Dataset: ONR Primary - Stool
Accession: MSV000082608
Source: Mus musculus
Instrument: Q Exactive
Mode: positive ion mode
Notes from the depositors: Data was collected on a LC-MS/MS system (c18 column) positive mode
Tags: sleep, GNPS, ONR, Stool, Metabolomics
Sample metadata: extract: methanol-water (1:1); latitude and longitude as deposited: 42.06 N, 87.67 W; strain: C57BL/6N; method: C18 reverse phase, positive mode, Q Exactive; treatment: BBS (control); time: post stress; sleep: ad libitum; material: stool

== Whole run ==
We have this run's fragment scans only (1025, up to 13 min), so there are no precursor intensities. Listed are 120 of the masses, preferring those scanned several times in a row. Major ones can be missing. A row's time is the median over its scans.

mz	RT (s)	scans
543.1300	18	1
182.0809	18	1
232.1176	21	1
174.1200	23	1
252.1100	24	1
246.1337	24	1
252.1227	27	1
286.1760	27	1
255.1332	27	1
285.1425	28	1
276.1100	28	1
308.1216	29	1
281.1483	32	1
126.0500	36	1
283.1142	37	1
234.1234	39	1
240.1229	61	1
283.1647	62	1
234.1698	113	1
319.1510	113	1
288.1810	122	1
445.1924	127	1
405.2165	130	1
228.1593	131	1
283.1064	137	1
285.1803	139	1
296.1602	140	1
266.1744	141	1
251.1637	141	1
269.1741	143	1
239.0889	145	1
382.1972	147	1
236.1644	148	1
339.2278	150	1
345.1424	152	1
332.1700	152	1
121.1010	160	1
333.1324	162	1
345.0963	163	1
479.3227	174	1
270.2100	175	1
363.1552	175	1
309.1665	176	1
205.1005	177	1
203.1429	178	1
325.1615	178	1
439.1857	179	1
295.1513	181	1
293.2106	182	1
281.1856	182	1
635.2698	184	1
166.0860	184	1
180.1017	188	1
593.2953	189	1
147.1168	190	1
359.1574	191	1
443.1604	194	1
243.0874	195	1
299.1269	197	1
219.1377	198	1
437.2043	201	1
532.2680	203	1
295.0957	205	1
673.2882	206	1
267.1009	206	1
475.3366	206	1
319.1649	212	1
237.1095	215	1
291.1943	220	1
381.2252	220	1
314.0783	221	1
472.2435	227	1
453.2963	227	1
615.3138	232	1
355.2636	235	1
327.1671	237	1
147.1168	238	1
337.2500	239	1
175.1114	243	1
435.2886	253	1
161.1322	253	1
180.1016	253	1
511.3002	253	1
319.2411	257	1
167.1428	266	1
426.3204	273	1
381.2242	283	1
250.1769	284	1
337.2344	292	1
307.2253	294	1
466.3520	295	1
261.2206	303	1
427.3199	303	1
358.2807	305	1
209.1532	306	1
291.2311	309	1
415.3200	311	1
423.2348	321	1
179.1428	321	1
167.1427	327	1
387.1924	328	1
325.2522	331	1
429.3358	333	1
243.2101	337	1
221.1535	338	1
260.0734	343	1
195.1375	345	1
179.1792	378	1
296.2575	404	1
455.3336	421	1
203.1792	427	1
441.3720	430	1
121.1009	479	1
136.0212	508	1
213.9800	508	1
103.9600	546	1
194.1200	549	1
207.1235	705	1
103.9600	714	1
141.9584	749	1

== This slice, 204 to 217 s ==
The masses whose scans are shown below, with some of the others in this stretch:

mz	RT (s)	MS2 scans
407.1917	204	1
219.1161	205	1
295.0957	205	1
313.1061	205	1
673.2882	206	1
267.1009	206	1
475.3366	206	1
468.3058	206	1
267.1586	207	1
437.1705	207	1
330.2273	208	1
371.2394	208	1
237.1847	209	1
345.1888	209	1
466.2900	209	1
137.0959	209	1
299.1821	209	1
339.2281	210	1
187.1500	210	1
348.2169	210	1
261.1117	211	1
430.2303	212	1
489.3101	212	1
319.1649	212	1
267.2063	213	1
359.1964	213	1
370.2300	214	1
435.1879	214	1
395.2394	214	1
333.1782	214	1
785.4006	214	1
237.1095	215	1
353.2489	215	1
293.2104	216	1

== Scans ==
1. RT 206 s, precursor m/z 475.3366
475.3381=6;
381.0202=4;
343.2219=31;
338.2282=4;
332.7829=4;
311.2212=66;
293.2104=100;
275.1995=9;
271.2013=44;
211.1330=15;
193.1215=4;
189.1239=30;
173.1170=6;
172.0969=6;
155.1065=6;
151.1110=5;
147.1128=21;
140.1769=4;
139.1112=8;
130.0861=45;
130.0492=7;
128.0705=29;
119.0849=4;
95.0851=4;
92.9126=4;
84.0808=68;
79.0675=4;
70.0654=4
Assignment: Ion formula probably C24H47N2O7+. (p = 0.59).
Fragment ions:
  475.3381 precursor
  343.2219 C17H31N2O5+ (C7H16O2 lost)
  311.2212 C18H31O4+ (C6H16N2O3 lost)
  271.2013 C14H27N2O3+
  211.1330 C12H19O3+
  193.1215 C12H17O2+
  189.1239 C8H17N2O3+
  173.1170 C9H17O3+
  172.0969 C8H14NO3+
  155.1065 C9H15O2+
  151.1110 C10H15O+
  147.1128 C6H15N2O2+
  139.1112 C9H15O+
  130.0861 C6H12NO2+
  130.0492 C5H8NO3+
  128.0705 C6H10NO2+
  119.0849 C9H11+
  95.0851 C7H11+
  84.0808 C5H10N+
  70.0654 C4H8N+

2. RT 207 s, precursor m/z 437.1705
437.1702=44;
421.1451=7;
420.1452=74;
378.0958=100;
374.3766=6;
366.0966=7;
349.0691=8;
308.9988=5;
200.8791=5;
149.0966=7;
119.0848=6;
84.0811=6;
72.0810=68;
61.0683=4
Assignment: Ion formula probably C24H25N2O6+. (p = 0.82).
Fragment ions:
  437.1702 precursor
  420.1452 C24H22NO6+ (NH3 lost)
  378.0958 C21H16NO6+ (C3H9N lost)
  366.0966 C20H16NO6+ (C4H9N lost)
  349.0691 C20H13O6+ (C4H12N2 lost)
  149.0966 C10H13O+
  119.0848 C9H11+
  84.0811 C5H10N+
  72.0810 C4H10N+

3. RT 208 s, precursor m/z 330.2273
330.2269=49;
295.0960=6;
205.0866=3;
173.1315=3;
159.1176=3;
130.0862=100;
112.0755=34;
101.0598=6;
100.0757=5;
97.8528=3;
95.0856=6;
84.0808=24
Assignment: Ion C17H32NO5+, likely [M+H]+ of C17H31NO5; structure open. (p = 0.78).
Fragment ions:
  330.2269 precursor
  130.0862 C6H12NO2+
  112.0755 C6H10NO+
  101.0598 C5H9O2+
  100.0757 C5H10NO+
  95.0856 C7H11+
  84.0808 C5H10N+

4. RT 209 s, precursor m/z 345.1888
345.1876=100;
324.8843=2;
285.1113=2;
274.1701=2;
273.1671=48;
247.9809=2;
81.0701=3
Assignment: Ion C15H30NaO7+, likely [M+Na]+ of C15H30O7; structure open. This scan alone may not settle the call. (p = 0.83).
Candidates for C15H30O7 [M+Na]+, with the chance of each:
  CC(O)COC(C)COC(C)COC(C)COCCC(=O)O 0.18
  CC(O)COC(C)COC(C)COC(C)COC(C)C(=O)O (in silico) 0.10
  CCCCOCCOCCOCCOCCOCCC(=O)O 0.06
  none of these 0.66
Fragment ions:
  345.1876 precursor
  273.1671 C12H26NaO5+ (C3H4O2 lost)
  81.0701 C6H9+

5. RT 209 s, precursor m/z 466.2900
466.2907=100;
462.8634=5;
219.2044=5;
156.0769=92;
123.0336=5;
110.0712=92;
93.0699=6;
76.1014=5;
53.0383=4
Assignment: Ion formula probably C24H40N3O6+. (p = 0.64).
Fragment ions:
  466.2907 precursor
  156.0769 C6H10N3O2+
  110.0712 C5H8N3+
  93.0699 C7H9+
  53.0383 C4H5+

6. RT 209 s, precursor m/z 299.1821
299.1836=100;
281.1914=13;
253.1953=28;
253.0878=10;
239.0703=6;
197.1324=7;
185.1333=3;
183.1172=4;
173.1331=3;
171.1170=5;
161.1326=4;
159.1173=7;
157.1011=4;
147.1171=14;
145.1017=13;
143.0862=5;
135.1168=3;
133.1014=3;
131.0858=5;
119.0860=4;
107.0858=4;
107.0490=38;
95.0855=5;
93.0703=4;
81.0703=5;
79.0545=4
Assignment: Small ions: 171.1170 C13H15+, 161.1326 C12H17+, 157.1011 C12H13+, 147.1171 C11H15+, 135.1168 C10H15+, 133.1014 C10H13+, 131.0858 C10H11+, 119.0860 C9H11+, 107.0858 C8H11+, 95.0855 C7H11+, 93.0703 C7H9+, 81.0703 C6H9+, 79.0545 C6H7+.

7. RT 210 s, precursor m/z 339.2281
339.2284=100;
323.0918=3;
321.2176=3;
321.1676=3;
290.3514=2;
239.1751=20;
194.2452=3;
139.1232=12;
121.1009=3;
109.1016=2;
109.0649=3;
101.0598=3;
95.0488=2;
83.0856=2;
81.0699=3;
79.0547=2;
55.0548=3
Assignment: Ion formula probably C18H31N2O4+. This scan alone may not settle the call. (p = 0.84).
Fragment ions:
  339.2284 precursor
  321.2176 C18H29N2O3+ (H2O lost)
  239.1751 C13H23N2O2+ (C5H8O2 lost)
  139.1232 C8H15N2+
  121.1009 C9H13+
  109.1016 C8H13+
  109.0649 C7H9O+
  101.0598 C5H9O2+
  95.0488 C6H7O+
  83.0856 C6H11+
  81.0699 C6H9+
  79.0547 C6H7+
  55.0548 C4H7+

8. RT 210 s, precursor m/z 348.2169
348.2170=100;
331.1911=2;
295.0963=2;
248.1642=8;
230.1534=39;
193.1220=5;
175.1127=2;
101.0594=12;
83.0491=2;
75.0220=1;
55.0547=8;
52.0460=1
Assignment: Ion formula probably C20H30NO4+. (p = 0.89).
Candidates for C20H30NO4 [M]+, with the chance of each:
  O=C(O)CCCCCCCC=Cc1cccc[n+]1CCCCC(=O)O (in silico) 0.13
  O=C(O)CCCCCCCC=Cc1ccc[n+](CCCCC(=O)O)c1 (in silico) 0.04
  none of these 0.83
Fragment ions:
  348.2170 precursor
  248.1642 C15H22NO2+ (C5H8O2 lost)
  230.1534 C15H20NO+ (C5H10O3 lost)
  193.1220 C12H17O2+ (C8H13NO2 lost)
  101.0594 C5H9O2+
  83.0491 C5H7O+
  55.0547 C4H7+

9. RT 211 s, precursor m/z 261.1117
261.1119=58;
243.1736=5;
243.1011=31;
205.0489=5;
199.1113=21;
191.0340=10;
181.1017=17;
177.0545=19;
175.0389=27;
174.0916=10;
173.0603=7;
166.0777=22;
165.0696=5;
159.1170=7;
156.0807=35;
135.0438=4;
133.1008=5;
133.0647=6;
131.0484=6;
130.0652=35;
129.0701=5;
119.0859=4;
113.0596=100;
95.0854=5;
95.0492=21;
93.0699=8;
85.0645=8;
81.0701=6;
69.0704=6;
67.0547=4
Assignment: Ion C15H17O4+, likely [M+H]+ of C15H16O4; structure open. (p = 0.81).
Fragment ions:
  261.1119 precursor
  243.1011 C15H15O3+ (H2O lost)
  205.0489 C11H9O4+ (C4H8 lost)
  199.1113 C14H15O+ (CH2O3 lost)
  191.0340 C10H7O4+ (C5H10 lost)
  181.1017 C14H13+ (CH4O4 lost)
  177.0545 C10H9O3+ (C5H8O lost)
  175.0389 C10H7O3+ (C5H10O lost)
  173.0603 C11H9O2+ (C4H8O2 lost)
  166.0777 C13H10+•
  165.0696 C13H9+
  159.1170 C12H15+ (C3H2O4 lost)
  135.0438 C8H7O2+ (C7H10O2 lost)
  133.1008 C10H13+ (C5H4O4 lost)
  133.0647 C9H9O+ (C6H8O3 lost)
  131.0484 C9H7O+ (C6H10O3 lost)
  129.0701 C10H9+ (C5H8O4 lost)
  119.0859 C9H11+ (C6H6O4 lost)
  113.0596 C6H9O2+ (C9H8O2 lost)
  95.0854 C7H11+ (C8H6O4 lost)
  95.0492 C6H7O+ (C9H10O3 lost)
  93.0699 C7H9+ (C8H8O4 lost)
  85.0645 C5H9O+ (C10H8O3 lost)
  81.0701 C6H9+ (C9H8O4 lost)
  69.0704 C5H9+ (C10H8O4 lost)
  67.0547 C5H7+ (C10H10O4 lost)

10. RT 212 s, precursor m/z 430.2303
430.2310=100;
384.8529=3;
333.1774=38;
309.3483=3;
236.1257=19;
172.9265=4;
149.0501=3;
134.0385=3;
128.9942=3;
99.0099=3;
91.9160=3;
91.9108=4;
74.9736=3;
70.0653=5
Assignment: Ion formula probably C21H33N3NaO5+. This scan alone may not settle the call. (p = 0.85).
Fragment ions:
  430.2310 precursor
  333.1774 C16H26N2NaO4+ (C5H7NO lost)
  236.1257 C11H19NNaO3+ (C10H14N2O2 lost)
  70.0653 C4H8N+

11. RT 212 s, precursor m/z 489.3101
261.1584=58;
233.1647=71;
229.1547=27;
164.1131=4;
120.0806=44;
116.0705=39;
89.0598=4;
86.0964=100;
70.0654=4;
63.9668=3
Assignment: Ranked ion formulas (unconfirmed): C31H41N2O3+, score 0.78. If right, neutral C31H40N2O3, [M+H]+. If C31H41N2O3+: fragments: 261.1584 C15H21N2O2+, 233.1647 C14H21N2O+, 229.1547 C11H21N2O3+, 120.0806 C8H10N+, 116.0705 C5H10NO2+, 86.0964 C5H12N+.

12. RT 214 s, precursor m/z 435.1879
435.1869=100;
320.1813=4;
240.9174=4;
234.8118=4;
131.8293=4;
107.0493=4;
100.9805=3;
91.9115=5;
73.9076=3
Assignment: Ion formula probably C23H28N2NaO5+. This scan alone may not settle the call.

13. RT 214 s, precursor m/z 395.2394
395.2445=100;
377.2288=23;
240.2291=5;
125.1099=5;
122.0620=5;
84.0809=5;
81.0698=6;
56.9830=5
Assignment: Losses from the precursor: H2O to 377.2288. Small ions: 84.0809 C5H10N+, 81.0698 C6H9+. Commonly read as 84.0809 (lysine or pipecolate immonium), though other structures fit. Ranked ion formulas (unconfirmed): C17H35N2O8+, score 0.08.

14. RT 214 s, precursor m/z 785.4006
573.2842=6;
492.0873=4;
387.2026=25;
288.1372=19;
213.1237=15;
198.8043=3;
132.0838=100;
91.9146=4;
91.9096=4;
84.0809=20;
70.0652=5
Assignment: Ion C38H57N8O8S+, likely [M+H]+ of C38H56N8O8S; structure open. (p = 0.77).
Candidates for C38H56N8O8S [M+H]+, with the chance of each:
  CSCCC(C(=O)NC(CCC(N)=O)C(=O)NC(C(=O)NC(Cc1c[nH]c2ccccc12)C(=O)N1CCCC1C(=O)N1CCCC1C(=O)O)C(C)C)N(C)C (in silico) 0.10
  none of these 0.90
Fragment ions:
  132.0838 C6H14NS+
  84.0809 C5H10N+
  70.0652 C4H8N+

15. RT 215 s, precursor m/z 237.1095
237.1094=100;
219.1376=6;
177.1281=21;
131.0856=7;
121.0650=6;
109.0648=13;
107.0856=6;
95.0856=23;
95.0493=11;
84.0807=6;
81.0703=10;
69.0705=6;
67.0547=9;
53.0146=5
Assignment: Small ions: 109.0648 C7H9O+, 107.0856 C8H11+, 95.0856 C7H11+, 95.0493 C6H7O+, 84.0807 C5H10N+, 81.0703 C6H9+, 67.0547 C5H7+. Commonly read as 84.0807 (lysine or pipecolate immonium), though other structures fit.

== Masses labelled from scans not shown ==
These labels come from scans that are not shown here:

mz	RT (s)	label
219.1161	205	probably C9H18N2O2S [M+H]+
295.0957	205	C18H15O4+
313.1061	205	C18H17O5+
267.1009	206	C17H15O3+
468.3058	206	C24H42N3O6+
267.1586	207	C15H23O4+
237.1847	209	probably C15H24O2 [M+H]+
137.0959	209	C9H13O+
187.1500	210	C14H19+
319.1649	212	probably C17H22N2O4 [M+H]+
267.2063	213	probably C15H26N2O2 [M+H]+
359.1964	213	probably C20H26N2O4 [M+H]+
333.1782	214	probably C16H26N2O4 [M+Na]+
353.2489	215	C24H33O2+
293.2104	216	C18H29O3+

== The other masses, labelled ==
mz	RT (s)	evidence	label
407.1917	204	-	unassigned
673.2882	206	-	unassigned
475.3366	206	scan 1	tentatively C24H47N2O7+
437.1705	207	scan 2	tentatively C24H25N2O6+
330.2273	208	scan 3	probably C17H31NO5 [M+H]+
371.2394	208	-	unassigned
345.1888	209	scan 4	probably C15H30O7 [M+Na]+
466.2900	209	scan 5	tentatively C24H40N3O6+
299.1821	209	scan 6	unassigned
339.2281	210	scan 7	tentatively C18H31N2O4+
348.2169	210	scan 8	tentatively C20H30NO4+
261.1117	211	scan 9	probably C15H16O4 [M+H]+
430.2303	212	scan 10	tentatively C21H33N3NaO5+
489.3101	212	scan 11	unassigned
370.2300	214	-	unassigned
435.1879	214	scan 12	tentatively C23H28N2NaO5+
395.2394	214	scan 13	unassigned
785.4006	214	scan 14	probably C38H56N8O8S [M+H]+
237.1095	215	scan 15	unassigned